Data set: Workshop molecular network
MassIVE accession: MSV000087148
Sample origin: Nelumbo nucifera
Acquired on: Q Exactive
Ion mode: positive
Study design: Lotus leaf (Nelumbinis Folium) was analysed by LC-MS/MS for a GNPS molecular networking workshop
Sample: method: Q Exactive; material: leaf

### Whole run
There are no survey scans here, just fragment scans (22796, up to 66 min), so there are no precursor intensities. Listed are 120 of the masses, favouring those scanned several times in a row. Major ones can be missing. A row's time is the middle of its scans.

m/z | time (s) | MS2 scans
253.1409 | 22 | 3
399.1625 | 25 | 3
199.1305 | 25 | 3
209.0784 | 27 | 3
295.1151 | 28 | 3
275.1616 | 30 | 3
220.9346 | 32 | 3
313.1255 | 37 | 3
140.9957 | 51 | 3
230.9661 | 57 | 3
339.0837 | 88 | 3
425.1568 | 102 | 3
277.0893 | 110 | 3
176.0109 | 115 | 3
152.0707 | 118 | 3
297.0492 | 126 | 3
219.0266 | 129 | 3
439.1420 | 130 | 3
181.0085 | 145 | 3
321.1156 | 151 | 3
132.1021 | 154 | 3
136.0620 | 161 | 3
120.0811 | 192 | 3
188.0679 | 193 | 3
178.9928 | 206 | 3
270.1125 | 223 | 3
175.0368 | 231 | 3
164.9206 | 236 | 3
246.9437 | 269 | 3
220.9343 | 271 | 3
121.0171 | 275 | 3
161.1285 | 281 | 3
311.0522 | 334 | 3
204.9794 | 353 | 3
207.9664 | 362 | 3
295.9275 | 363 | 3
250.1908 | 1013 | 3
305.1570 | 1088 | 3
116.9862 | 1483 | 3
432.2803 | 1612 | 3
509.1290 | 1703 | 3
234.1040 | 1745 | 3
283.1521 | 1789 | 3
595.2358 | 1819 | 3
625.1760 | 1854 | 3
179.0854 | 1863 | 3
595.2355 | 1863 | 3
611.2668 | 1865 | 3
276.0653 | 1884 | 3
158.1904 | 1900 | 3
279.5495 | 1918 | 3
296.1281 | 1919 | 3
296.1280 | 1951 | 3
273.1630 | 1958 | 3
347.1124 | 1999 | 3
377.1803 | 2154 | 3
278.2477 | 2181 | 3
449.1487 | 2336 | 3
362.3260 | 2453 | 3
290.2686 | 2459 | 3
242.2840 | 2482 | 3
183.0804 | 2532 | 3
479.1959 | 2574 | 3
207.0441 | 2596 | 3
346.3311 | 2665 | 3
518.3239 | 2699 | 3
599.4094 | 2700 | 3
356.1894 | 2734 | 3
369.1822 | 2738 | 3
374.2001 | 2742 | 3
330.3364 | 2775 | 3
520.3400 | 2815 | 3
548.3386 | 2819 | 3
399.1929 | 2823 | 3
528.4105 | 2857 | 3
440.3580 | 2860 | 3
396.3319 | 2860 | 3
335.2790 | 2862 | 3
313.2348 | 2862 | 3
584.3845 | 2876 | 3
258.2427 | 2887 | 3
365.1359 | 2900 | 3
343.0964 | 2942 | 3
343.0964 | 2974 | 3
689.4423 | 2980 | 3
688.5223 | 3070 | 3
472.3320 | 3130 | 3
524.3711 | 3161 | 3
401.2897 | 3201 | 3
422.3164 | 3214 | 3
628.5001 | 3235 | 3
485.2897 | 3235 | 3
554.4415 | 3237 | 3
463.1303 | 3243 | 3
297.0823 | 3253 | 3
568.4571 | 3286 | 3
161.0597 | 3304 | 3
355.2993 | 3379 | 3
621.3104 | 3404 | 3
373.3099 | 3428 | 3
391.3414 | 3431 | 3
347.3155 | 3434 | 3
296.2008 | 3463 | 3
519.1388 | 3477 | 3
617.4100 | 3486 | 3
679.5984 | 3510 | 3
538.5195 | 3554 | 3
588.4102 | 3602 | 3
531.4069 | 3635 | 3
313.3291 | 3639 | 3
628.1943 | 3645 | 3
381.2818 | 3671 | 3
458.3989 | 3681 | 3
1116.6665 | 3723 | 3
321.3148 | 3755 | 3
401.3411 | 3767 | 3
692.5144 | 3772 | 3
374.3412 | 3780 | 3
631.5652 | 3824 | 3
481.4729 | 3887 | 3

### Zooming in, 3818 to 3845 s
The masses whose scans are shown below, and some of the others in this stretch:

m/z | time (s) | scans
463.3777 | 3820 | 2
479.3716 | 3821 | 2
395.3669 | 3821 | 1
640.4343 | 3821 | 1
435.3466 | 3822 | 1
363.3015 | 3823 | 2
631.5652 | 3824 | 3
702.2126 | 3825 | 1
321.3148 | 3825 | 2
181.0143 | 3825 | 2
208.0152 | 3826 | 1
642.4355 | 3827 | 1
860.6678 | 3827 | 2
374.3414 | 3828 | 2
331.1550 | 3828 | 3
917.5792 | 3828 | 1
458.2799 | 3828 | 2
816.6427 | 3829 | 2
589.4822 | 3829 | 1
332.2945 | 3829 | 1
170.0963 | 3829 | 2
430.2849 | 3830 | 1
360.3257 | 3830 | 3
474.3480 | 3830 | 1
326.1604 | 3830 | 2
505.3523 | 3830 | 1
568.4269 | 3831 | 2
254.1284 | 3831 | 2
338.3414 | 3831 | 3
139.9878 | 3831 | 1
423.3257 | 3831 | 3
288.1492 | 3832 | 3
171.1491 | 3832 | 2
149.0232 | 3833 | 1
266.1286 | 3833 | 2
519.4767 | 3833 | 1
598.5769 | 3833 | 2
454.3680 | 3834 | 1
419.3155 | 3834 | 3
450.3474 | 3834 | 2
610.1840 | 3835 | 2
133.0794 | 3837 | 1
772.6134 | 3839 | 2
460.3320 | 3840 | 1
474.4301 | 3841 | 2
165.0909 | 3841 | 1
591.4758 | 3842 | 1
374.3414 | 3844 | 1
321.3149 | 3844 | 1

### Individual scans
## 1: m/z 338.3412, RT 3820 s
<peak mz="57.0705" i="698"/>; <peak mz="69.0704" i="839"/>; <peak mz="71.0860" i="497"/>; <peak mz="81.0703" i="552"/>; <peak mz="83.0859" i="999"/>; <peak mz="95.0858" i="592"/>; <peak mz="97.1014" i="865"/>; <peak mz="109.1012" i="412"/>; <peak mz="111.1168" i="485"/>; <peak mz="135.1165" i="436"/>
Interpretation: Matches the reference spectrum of FA 22:1 amide: C22H43NO, ion [M+H]+. The chain is known only by its carbons and double bonds.
Annotated peaks:
  135.1165 C10H15+
  111.1168 C8H15+
  109.1012 C8H13+
  97.1014 C7H13+
  95.0858 C7H11+
  83.0859 C6H11+
  81.0703 C6H9+
  71.0860 C5H11+
  69.0704 C5H9+
  57.0705 C4H9+

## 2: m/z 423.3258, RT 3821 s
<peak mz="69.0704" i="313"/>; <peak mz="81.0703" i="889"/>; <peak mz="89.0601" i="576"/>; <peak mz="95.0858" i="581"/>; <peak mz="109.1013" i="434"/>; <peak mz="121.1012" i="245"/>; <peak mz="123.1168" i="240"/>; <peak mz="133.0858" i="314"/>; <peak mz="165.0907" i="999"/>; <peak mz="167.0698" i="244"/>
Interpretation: The ion is C29H43O2+. (p = 1.00). Class: Prenol lipids.
Annotated peaks:
  165.0907 C10H13O2+
  123.1168 C9H15+
  121.1012 C9H13+
  109.1013 C8H13+
  95.0858 C7H11+
  81.0703 C6H9+
  69.0704 C5H9+

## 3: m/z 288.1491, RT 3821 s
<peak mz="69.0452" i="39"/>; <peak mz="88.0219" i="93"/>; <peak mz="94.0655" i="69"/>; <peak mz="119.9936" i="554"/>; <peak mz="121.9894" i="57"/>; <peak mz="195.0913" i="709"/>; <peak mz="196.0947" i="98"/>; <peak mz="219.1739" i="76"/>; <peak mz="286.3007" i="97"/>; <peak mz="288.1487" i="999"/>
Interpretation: [M+H]+ of C19H17N3; a weak lead is Triphenylguanidine, c1ccc(N=C(Nc2ccccc2)Nc2ccccc2)cc1 or something close to it.

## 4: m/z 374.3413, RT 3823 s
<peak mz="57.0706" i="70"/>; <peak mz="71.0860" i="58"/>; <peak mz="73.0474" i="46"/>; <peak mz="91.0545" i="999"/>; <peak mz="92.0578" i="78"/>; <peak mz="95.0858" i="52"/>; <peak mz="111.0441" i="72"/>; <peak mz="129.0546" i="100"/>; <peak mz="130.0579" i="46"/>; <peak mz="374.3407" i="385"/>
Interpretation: The ion is C25H44NO+. (p = 1.00). Class: Fatty Acyls.
Annotated peaks:
  374.3407 C25H44NO+ precursor
  95.0858 C7H11+
  91.0545 C7H7+
  71.0860 C5H11+
  57.0706 C4H9+

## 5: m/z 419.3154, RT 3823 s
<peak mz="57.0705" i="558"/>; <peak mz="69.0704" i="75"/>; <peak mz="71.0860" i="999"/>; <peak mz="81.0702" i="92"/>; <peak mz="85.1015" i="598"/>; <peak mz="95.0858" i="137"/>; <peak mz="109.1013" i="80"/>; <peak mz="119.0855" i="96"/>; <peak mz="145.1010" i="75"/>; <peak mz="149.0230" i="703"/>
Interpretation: [M+H]+ of C26H42O4; a weak lead is Diisononyl phthalate, CC(C)CCCCCCOC(=O)c1ccccc1C(=O)OCCCCCCC(C)C or something close to it. (p = 0.60). Class: Benzene and substituted derivatives.
Annotated peaks:
  149.0230 C8H5O3+
  145.1010 C11H13+
  119.0855 C9H11+
  109.1013 C8H13+
  95.0858 C7H11+
  85.1015 C6H13+
  81.0702 C6H9+
  71.0860 C5H11+
  69.0704 C5H9+
  57.0705 C4H9+

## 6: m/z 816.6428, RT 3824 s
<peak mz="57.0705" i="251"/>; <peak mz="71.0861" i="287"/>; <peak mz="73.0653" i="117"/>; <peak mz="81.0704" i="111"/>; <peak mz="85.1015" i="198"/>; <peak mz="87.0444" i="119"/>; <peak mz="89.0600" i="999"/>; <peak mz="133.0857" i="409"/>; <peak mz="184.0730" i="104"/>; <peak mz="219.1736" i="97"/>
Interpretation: C42H90NO13+; most likely C42H86O13 as [M+NH4]+. No structure assigned. (p = 0.94). Class: Organooxygen compounds.
Possible structures for C42H86O13 [M+NH4]+ (probability):
  49% CCCCCCCCCCCCCCCCCCOCCOCCOCCOCCOCCOCCOCCOCCOCCOCCOCCOCCO
  51% none of these
Annotated peaks:
  219.1736 C15H23O+
  133.0857 C6H13O3+
  89.0600 C4H9O2+
  87.0444 C4H7O2+
  85.1015 C6H13+
  81.0704 C6H9+
  73.0653 C4H9O+
  71.0861 C5H11+
  57.0705 C4H9+

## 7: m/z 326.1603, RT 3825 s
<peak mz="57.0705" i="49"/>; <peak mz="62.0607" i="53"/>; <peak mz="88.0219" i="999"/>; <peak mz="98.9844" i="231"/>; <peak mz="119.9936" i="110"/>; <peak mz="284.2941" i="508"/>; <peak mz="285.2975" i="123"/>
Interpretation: C17H28NOS2+; most likely C17H27NOS2 as [M+H]+. No structure assigned. (p = 0.89).
Possible structures for C17H27NOS2 [M+H]+ (probability):
  59% CN(C)C(=S)Sc1cc(C(C)(C)C)c(O)c(C(C)(C)C)c1
  41% none of these
Annotated peaks:
  119.9936 C3H6NS2+
  88.0219 C3H6NS+
  62.0607 C2H8NO+
  57.0705 C4H9+

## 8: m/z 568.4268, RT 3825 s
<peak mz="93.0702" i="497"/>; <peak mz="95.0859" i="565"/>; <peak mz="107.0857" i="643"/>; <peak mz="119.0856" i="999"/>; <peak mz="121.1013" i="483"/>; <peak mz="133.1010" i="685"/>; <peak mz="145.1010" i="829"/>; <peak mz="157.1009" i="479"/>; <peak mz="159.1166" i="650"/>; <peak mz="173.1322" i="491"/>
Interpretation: Low-mass fragments fit 173.1322 C13H17+, 159.1166 C12H15+, 157.1009 C12H13+, 145.1010 C11H13+, 133.1010 C10H13+, 121.1013 C9H13+, 119.0856 C9H11+, 107.0857 C8H11+, 95.0859 C7H11+, 93.0702 C7H9+. Formula candidates: C38H54N3O+, score 0.09. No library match.

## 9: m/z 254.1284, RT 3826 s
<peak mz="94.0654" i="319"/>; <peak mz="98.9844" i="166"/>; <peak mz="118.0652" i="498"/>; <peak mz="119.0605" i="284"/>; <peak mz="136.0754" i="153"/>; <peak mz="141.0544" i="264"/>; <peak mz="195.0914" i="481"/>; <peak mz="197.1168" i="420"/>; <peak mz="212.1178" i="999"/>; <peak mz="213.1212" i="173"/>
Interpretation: C15H16N3O+; most likely C15H15N3O as [M+H]+. No structure assigned. (p = 0.93). Class: Benzene and substituted derivatives.
Possible structures for C15H15N3O [M+H]+ (probability):
  14% N-(N,N'-diphenylcarbamimidoyl)acetamide, CC(=O)NC(=Nc1ccccc1)Nc1ccccc1
  4% CC(=O)N(C(N)=Nc1ccccc1)c1ccccc1 (in silico)
  82% none of these
Annotated peaks:
  212.1178 C13H14N3+ loss of C2H2O
  195.0914 C13H11N2+ loss of C2H5NO
  136.0754 C8H10NO+
  119.0605 C7H7N2+
  118.0652 C8H8N+
  94.0654 C6H8N+

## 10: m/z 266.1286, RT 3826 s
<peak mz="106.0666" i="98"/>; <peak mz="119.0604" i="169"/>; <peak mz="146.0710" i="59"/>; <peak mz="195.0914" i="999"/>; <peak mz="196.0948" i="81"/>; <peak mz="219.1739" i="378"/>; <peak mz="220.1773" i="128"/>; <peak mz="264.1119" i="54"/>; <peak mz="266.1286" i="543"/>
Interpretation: Low-mass fragments fit 146.0710 C8H8N3+, 119.0604 C7H7N2+. No formula scored well. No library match.

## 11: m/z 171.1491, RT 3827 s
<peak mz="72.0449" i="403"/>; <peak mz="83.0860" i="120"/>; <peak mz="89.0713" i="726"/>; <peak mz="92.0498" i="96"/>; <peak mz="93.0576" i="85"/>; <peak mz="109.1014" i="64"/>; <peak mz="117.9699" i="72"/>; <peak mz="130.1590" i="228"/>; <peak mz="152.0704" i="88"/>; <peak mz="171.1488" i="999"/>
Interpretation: [M+H]+ of C9H18N2O; best candidate, uncertain: 3-Cyclohexyl-1,1-dimethylurea, CN(C)C(=O)NC1CCCCC1. (p = 0.50).
Possible structures for C9H18N2O [M+H]+ (probability):
  50% 3-Cyclohexyl-1,1-dimethylurea, CN(C)C(=O)NC1CCCCC1
  50% none of these
Annotated peaks:
  171.1488 C9H19N2O+ precursor
  109.1014 C8H13+ loss of CH6N2O
  93.0576 C6H7N+•
  92.0498 C6H6N+
  89.0713 C3H9N2O+ loss of C6H10
  83.0860 C6H11+ loss of C3H8N2O
  72.0449 C3H6NO+ loss of C6H13N

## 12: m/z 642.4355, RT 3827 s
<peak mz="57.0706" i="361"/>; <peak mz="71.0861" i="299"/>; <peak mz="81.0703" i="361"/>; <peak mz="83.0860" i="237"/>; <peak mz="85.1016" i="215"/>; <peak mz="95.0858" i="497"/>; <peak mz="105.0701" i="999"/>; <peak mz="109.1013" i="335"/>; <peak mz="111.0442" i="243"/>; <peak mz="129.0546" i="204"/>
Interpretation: Low-mass fragments fit 129.0546 C6H9O3+, 111.0442 C6H7O2+, 109.1013 C8H13+, 105.0701 C8H9+, 95.0858 C7H11+, 85.1016 C6H13+, 83.0860 C6H11+, 81.0703 C6H9+, 71.0861 C5H11+. No formula scored well. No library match.

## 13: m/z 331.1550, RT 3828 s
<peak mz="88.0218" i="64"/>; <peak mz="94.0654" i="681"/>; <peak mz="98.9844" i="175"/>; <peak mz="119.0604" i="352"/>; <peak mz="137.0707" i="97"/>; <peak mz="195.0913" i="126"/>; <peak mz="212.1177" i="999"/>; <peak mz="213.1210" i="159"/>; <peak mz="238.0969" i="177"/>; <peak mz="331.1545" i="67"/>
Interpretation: Best ion formula, uncertain: C20H19N4O+. (p = 0.69).
Possible structures for C20H18N4O [M+H]+ (probability):
  34% 1-(N,N'-diphenylcarbamimidoyl)-3-phenylurea, O=C(NC(=Nc1ccccc1)Nc1ccccc1)Nc1ccccc1
  66% none of these
Annotated peaks:
  331.1545 C20H19N4O+ precursor
  238.0969 C14H12N3O+ loss of C6H7N
  212.1177 C13H14N3+
  195.0913 C13H11N2+
  137.0707 C7H9N2O+
  119.0604 C7H7N2+
  94.0654 C6H8N+

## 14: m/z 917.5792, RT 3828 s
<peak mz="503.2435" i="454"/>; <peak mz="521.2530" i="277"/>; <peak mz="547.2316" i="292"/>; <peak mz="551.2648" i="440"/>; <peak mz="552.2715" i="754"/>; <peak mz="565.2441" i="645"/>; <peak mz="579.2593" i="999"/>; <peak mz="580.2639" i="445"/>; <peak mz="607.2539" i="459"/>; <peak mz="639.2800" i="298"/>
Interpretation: No formula scored well. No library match.

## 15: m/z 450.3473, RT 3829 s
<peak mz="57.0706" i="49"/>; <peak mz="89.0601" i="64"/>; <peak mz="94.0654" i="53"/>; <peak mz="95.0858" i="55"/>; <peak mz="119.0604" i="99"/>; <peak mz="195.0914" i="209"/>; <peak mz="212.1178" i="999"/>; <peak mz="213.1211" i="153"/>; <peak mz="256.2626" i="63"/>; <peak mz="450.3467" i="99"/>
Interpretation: C29H44N3O+; most likely C29H43N3O as [M+H]+. No structure assigned. (p = 0.93).
Possible structures for C29H43N3O [M+H]+ (probability):
  22% CCCCCCCCCCCCCCCC(=O)NC(=Nc1ccccc1)Nc1ccccc1 (in silico)
  78% none of these
Annotated peaks:
  450.3467 C29H44N3O+ precursor
  212.1178 C13H14N3+
  195.0914 C13H11N2+
  119.0604 C7H7N2+
  95.0858 C7H11+
  94.0654 C6H8N+
  57.0706 C4H9+

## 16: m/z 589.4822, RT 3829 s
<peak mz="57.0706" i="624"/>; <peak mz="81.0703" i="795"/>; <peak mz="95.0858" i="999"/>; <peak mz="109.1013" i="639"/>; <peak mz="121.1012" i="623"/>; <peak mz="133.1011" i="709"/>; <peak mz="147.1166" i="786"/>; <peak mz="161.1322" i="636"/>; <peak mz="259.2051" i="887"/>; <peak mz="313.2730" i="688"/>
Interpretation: Formula candidates: C37H65O5+, score 0.83. If right, neutral C37H64O5, [M+H]+. Assuming C37H65O5+: fragments: 259.2051 C18H27O+, 161.1322 C12H17+, 147.1166 C11H15+, 133.1011 C10H13+, 121.1012 C9H13+, 109.1013 C8H13+, 95.0858 C7H11+, 81.0703 C6H9+, 57.0706 C4H9+. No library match.

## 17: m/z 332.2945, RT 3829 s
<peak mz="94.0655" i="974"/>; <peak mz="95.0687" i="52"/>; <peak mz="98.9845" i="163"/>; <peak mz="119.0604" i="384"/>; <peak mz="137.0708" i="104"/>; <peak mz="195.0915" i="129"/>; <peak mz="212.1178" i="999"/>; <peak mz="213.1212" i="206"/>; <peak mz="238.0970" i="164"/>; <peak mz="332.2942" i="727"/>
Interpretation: Best ion formula, uncertain: C22H38NO+. Some main peaks are unassigned, so the spectrum may be mixed.

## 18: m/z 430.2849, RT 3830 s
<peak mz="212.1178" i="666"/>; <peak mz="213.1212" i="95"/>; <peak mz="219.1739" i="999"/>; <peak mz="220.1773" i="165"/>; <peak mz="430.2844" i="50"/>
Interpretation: Best ion formula, uncertain: C28H36N3O+. (p = 0.63).
Possible structures for C28H35N3O [M+H]+ (probability):
  13% CC(C)(C)c1cc(CNC(=Nc2ccccc2)Nc2ccccc2)cc(C(C)(C)C)c1O (in silico)
  87% none of these
Annotated peaks:
  430.2844 C28H36N3O+ precursor
  219.1739 C15H23O+
  212.1178 C13H14N3+

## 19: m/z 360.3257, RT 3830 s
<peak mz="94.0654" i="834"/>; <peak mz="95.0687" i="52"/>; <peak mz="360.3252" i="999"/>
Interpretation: C24H42NO+; most likely C24H41NO as [M+H]+. No structure assigned. (p = 0.82).
Possible structures for C24H41NO [M+H]+ (probability):
  11% N-phenyloctadecanamide, CCCCCCCCCCCCCCCCCC(=O)Nc1ccccc1
  6% N,N-bis(prop-1-ynyl)octadecanamide, CC#CN(C#CC)C(=O)CCCCCCCCCCCCCCCCC
  83% none of these
Annotated peaks:
  360.3252 C24H42NO+ precursor
  94.0654 C6H8N+

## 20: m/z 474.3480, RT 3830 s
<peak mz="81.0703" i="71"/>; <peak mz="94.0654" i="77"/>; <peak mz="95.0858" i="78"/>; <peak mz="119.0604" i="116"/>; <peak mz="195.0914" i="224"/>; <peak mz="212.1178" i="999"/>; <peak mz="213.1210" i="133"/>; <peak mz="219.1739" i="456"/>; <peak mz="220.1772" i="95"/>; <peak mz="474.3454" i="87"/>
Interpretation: Low-mass fragments fit 119.0604 C7H7N2+, 95.0858 C7H11+, 94.0654 C6H8N+, 81.0703 C6H9+. Formula candidates: C31H44N3O+, score 0.25. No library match.

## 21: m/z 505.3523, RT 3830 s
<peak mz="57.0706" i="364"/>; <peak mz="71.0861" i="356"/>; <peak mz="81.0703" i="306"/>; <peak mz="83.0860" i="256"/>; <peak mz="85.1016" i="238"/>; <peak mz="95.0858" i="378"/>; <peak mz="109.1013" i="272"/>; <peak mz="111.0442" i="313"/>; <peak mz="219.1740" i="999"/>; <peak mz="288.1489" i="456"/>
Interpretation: The ion is C30H49O6+. (p = 0.97).
Annotated peaks:
  219.1740 C15H23O+
  111.0442 C6H7O2+
  109.1013 C8H13+
  95.0858 C7H11+
  85.1016 C6H13+
  83.0860 C6H11+
  81.0703 C6H9+
  71.0861 C5H11+
  57.0706 C4H9+

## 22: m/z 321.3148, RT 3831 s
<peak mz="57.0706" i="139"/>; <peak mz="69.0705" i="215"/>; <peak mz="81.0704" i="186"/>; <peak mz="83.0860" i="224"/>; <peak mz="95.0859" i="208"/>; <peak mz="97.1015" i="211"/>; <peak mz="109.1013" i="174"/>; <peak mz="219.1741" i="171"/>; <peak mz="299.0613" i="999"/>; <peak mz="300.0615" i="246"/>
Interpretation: Low-mass fragments fit 109.1013 C8H13+, 97.1015 C7H13+, 95.0859 C7H11+, 83.0860 C6H11+, 81.0704 C6H9+. No formula scored well. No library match.

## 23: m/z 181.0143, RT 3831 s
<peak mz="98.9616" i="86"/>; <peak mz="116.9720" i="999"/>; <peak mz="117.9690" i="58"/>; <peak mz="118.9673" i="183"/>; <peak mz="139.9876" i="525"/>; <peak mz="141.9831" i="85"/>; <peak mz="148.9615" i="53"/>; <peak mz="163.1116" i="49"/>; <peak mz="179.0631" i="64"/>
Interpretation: Reads as inorganic or metal-containing ion. (p = 0.80)

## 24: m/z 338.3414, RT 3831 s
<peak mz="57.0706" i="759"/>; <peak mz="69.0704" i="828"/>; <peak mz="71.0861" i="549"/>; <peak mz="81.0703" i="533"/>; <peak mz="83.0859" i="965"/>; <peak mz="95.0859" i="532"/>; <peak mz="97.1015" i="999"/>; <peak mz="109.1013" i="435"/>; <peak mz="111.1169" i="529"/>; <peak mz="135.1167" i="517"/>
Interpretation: [M+H]+ of FA 22:1 amide, C22H43NO; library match, given at the level the spectrum supports. Double-bond position and branching are not determined.
Annotated peaks:
  135.1167 C10H15+
  111.1169 C8H15+
  109.1013 C8H13+
  97.1015 C7H13+
  95.0859 C7H11+
  83.0859 C6H11+
  81.0703 C6H9+
  71.0861 C5H11+
  69.0704 C5H9+
  57.0706 C4H9+

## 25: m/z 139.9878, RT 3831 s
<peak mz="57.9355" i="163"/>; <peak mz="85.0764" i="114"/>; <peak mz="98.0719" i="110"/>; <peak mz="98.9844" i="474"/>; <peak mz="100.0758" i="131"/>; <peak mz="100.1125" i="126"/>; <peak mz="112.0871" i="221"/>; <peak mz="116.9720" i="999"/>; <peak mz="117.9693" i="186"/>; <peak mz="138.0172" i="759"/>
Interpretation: No formula scored well. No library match.

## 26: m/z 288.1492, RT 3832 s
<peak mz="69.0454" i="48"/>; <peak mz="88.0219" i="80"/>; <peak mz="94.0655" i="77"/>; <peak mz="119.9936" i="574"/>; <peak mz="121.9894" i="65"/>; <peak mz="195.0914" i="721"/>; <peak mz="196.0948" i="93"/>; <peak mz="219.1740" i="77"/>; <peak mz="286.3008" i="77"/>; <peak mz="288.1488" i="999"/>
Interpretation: [M+H]+ of C19H17N3; a weak lead is Triphenylguanidine, c1ccc(N=C(Nc2ccccc2)Nc2ccccc2)cc1 or something close to it.

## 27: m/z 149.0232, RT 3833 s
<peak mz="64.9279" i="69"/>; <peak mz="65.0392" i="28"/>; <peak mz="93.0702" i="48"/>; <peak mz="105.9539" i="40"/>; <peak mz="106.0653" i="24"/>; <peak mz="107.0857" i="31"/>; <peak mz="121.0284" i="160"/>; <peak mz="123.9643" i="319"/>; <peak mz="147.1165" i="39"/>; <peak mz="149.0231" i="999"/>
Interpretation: Best ion formula, uncertain: C8H5O3+.

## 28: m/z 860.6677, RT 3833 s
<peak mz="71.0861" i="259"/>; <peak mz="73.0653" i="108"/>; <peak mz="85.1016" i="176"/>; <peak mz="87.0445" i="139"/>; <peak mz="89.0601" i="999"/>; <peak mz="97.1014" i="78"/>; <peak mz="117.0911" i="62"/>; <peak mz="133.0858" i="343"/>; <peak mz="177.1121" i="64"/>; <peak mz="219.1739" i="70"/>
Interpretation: [M+NH4]+ of C44H90O14; a weak lead is CCCCCCCCCCCCCCCCCCOCCOCCOCCOCCOCCOCCOCCOCCOCCOCCOCCOCCOCCO or something close to it. (p = 0.54).
Annotated peaks:
  219.1739 C15H23O+
  177.1121 C8H17O4+
  133.0858 C6H13O3+
  117.0911 C6H13O2+
  97.1014 C7H13+
  89.0601 C4H9O2+
  87.0445 C4H7O2+
  85.1016 C6H13+
  73.0653 C4H9O+
  71.0861 C5H11+

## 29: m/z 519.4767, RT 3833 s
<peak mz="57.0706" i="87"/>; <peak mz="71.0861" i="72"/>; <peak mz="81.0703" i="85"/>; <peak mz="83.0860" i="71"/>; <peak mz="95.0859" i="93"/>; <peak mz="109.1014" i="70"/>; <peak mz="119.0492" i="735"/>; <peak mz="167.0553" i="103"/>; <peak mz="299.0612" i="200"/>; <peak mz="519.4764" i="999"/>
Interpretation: Low-mass fragments fit 109.1014 C8H13+, 95.0859 C7H11+, 83.0860 C6H11+, 81.0703 C6H9+, 71.0861 C5H11+. No formula scored well. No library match.

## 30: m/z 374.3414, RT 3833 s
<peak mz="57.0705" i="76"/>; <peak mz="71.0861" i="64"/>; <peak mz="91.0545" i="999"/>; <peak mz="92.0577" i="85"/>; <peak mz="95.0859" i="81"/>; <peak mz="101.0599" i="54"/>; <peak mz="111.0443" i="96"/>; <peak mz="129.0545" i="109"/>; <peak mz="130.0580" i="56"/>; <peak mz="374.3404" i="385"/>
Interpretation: The ion is C25H44NO+. (p = 1.00). Class: Fatty Acyls.
Annotated peaks:
  374.3404 C25H44NO+ precursor
  95.0859 C7H11+
  91.0545 C7H7+
  71.0861 C5H11+
  57.0705 C4H9+

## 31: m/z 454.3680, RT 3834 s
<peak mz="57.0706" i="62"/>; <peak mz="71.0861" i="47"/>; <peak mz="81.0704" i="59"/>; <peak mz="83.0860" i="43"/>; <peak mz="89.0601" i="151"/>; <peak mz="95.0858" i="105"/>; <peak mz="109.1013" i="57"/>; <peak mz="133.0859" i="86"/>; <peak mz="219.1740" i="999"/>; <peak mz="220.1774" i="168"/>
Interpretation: Best ion formula, uncertain: C30H48NO2+. (p = 0.51).
Annotated peaks:
  219.1740 C15H23O+
  109.1013 C8H13+
  95.0858 C7H11+
  83.0860 C6H11+
  81.0704 C6H9+
  71.0861 C5H11+
  57.0706 C4H9+

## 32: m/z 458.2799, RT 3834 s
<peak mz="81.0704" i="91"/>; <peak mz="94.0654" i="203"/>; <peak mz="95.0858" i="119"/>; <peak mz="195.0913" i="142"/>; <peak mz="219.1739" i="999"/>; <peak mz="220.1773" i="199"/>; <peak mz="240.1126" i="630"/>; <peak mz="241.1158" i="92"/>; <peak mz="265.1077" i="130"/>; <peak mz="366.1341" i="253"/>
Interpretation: Low-mass fragments fit 95.0858 C7H11+, 94.0654 C6H8N+, 81.0704 C6H9+. No formula scored well. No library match.

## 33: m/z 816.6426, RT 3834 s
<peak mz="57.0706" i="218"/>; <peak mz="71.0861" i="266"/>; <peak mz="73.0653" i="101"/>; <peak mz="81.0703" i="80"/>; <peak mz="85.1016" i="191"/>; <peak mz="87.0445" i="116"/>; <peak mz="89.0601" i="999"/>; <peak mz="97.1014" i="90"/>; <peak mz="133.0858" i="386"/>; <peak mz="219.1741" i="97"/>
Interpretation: C42H90NO13+; most likely C42H86O13 as [M+NH4]+. No structure assigned. (p = 0.95). Class: Organooxygen compounds.
Possible structures for C42H86O13 [M+NH4]+ (probability):
  49% CCCCCCCCCCCCCCCCCCOCCOCCOCCOCCOCCOCCOCCOCCOCCOCCOCCOCCO
  51% none of these
Annotated peaks:
  219.1741 C15H23O+
  133.0858 C6H13O3+
  97.1014 C7H13+
  89.0601 C4H9O2+
  87.0445 C4H7O2+
  85.1016 C6H13+
  81.0703 C6H9+
  73.0653 C4H9O+
  71.0861 C5H11+
  57.0706 C4H9+

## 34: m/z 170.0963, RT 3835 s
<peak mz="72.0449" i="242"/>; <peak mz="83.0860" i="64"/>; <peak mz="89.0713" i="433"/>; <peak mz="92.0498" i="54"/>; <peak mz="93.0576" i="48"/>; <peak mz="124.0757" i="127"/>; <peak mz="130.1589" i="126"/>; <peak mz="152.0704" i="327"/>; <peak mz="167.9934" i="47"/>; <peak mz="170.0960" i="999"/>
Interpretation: The ion is C12H12N+. Some main peaks are unassigned, so the spectrum may be mixed.

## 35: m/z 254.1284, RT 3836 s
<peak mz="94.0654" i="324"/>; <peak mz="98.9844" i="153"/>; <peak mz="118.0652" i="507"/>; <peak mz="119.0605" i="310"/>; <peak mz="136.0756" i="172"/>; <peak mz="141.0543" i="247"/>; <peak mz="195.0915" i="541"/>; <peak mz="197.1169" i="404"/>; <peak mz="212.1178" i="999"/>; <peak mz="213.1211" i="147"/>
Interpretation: C15H16N3O+; most likely C15H15N3O as [M+H]+. No structure assigned. (p = 0.93). Class: Benzene and substituted derivatives.
Possible structures for C15H15N3O [M+H]+ (probability):
  14% N-(N,N'-diphenylcarbamimidoyl)acetamide, CC(=O)NC(=Nc1ccccc1)Nc1ccccc1
  4% CC(=O)N(C(N)=Nc1ccccc1)c1ccccc1 (in silico)
  82% none of these
Annotated peaks:
  212.1178 C13H14N3+ loss of C2H2O
  195.0915 C13H11N2+ loss of C2H5NO
  136.0756 C8H10NO+
  119.0605 C7H7N2+
  118.0652 C8H8N+
  94.0654 C6H8N+

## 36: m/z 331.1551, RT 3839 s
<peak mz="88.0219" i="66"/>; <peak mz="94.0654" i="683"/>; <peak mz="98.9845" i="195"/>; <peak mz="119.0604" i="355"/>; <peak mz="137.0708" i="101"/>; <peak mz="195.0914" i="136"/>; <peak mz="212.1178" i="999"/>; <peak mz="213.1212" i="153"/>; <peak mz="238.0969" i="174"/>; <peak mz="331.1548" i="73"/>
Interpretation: Best ion formula, uncertain: C20H19N4O+. (p = 0.69). Class: Benzene and substituted derivatives.
Possible structures for C20H18N4O [M+H]+ (probability):
  34% 1-(N,N'-diphenylcarbamimidoyl)-3-phenylurea, O=C(NC(=Nc1ccccc1)Nc1ccccc1)Nc1ccccc1
  66% none of these
Annotated peaks:
  331.1548 C20H19N4O+ precursor
  238.0969 C14H12N3O+ loss of C6H7N
  212.1178 C13H14N3+
  195.0914 C13H11N2+
  137.0708 C7H9N2O+
  119.0604 C7H7N2+
  94.0654 C6H8N+

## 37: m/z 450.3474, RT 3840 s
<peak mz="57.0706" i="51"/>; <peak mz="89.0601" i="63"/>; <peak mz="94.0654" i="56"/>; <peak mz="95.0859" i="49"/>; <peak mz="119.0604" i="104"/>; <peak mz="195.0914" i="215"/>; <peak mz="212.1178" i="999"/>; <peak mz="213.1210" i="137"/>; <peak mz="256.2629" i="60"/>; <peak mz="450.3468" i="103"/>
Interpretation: C29H44N3O+; most likely C29H43N3O as [M+H]+. No structure assigned. (p = 0.93).
Possible structures for C29H43N3O [M+H]+ (probability):
  22% CCCCCCCCCCCCCCCC(=O)NC(=Nc1ccccc1)Nc1ccccc1 (in silico)
  78% none of these
Annotated peaks:
  450.3468 C29H44N3O+ precursor
  256.2629 C16H34NO+
  212.1178 C13H14N3+
  195.0914 C13H11N2+
  119.0604 C7H7N2+
  95.0859 C7H11+
  94.0654 C6H8N+
  57.0706 C4H9+

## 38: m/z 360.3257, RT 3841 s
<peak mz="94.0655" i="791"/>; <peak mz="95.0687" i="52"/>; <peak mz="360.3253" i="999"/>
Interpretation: C24H42NO+; most likely C24H41NO as [M+H]+. No structure assigned. (p = 0.82).
Possible structures for C24H41NO [M+H]+ (probability):
  11% N-phenyloctadecanamide, CCCCCCCCCCCCCCCCCC(=O)Nc1ccccc1
  6% N,N-bis(prop-1-ynyl)octadecanamide, CC#CN(C#CC)C(=O)CCCCCCCCCCCCCCCCC
  83% none of these
Annotated peaks:
  360.3253 C24H42NO+ precursor
  94.0655 C6H8N+

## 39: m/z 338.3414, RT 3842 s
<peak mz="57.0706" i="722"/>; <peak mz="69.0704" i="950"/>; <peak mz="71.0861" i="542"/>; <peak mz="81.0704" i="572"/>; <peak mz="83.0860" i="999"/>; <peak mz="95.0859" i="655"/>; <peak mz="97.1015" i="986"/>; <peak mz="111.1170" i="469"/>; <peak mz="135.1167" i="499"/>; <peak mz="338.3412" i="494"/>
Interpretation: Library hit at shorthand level: FA 22:1 amide | C22H43NO | [M+H]+.
Annotated peaks:
  338.3412 C22H44NO+ precursor
  135.1167 C10H15+
  111.1170 C8H15+
  97.1015 C7H13+
  95.0859 C7H11+
  83.0860 C6H11+
  81.0704 C6H9+
  71.0861 C5H11+
  69.0704 C5H9+
  57.0706 C4H9+

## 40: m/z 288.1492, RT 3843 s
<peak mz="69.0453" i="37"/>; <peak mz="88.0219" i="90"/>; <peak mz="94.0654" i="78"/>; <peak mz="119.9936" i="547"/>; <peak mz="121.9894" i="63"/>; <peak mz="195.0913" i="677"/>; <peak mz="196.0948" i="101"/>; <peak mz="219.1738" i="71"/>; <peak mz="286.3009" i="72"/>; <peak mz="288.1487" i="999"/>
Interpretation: [M+H]+ of C19H17N3; a weak lead is Triphenylguanidine, c1ccc(N=C(Nc2ccccc2)Nc2ccccc2)cc1 or something close to it.

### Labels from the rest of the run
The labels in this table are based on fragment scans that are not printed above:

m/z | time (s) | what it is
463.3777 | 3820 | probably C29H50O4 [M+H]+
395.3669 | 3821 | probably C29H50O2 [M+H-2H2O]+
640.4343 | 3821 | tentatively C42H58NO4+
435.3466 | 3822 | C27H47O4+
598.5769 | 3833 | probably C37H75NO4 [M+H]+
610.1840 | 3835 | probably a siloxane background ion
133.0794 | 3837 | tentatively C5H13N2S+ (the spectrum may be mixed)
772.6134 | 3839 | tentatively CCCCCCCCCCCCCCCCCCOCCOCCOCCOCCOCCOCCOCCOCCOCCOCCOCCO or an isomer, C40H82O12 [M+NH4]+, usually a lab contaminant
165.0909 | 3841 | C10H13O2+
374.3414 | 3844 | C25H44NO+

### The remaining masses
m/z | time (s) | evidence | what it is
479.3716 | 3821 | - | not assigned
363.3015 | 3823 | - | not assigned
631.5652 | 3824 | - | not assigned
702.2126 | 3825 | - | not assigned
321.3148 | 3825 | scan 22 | not assigned
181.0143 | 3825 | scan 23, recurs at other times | probably an inorganic or metal-containing ion (perhaps background, or a peak's tail)
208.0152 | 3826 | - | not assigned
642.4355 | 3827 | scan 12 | not assigned
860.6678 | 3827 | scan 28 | tentatively CCCCCCCCCCCCCCCCCCOCCOCCOCCOCCOCCOCCOCCOCCOCCOCCOCCOCCOCCO or an isomer, C44H90O14 [M+NH4]+, usually a lab contaminant
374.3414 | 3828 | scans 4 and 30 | C25H44NO+
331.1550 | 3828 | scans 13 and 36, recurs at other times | tentatively C20H19N4O+ (perhaps background, or a peak's tail)
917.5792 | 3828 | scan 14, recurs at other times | not assigned (perhaps background, or a peak's tail)
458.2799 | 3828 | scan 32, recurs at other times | not assigned (perhaps background, or a peak's tail)
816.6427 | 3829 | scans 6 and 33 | probably C42H86O13 [M+NH4]+
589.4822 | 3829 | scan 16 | not assigned
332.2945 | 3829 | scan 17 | tentatively C22H38NO+ (the spectrum may be mixed)
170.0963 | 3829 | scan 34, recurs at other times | probably C12H12N+ (the spectrum may be mixed) (perhaps background, or a peak's tail)
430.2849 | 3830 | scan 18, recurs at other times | tentatively C28H36N3O+ (perhaps background, or a peak's tail)
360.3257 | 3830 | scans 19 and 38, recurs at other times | probably C24H41NO [M+H]+ (perhaps background, or a peak's tail)
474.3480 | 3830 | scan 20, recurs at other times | not assigned (perhaps background, or a peak's tail)
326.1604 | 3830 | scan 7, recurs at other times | probably C17H27NOS2 [M+H]+ (perhaps background, or a peak's tail)
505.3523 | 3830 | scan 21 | C30H49O6+
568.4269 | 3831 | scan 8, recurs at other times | not assigned (perhaps background, or a peak's tail)
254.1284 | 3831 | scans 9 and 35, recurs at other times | probably C15H15N3O [M+H]+ (perhaps background, or a peak's tail)
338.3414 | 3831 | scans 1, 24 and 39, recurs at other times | putatively FA 22:1 amide, C22H43NO [M+H]+, usually a lab contaminant (perhaps background, or a peak's tail)
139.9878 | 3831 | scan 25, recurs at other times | not assigned (perhaps background, or a peak's tail)
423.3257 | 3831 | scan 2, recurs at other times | C29H43O2+ (perhaps background, or a peak's tail)
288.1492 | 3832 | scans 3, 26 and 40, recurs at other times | tentatively Triphenylguanidine or an isomer, C19H17N3 [M+H]+, usually a lab contaminant (perhaps background, or a peak's tail)
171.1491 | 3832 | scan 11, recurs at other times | tentatively 3-Cyclohexyl-1,1-dimethylurea, C9H18N2O [M+H]+ (perhaps background, or a peak's tail)
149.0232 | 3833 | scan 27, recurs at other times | tentatively C8H5O3+ (perhaps background, or a peak's tail)
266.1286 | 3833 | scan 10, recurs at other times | not assigned (perhaps background, or a peak's tail)
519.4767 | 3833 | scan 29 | not assigned
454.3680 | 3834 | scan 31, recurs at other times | tentatively C30H48NO2+ (perhaps background, or a peak's tail)
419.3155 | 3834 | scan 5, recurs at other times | tentatively Diisononyl phthalate or an isomer, C26H42O4 [M+H]+, usually a lab contaminant (perhaps background, or a peak's tail)
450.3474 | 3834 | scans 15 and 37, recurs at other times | probably C29H43N3O [M+H]+ (perhaps background, or a peak's tail)
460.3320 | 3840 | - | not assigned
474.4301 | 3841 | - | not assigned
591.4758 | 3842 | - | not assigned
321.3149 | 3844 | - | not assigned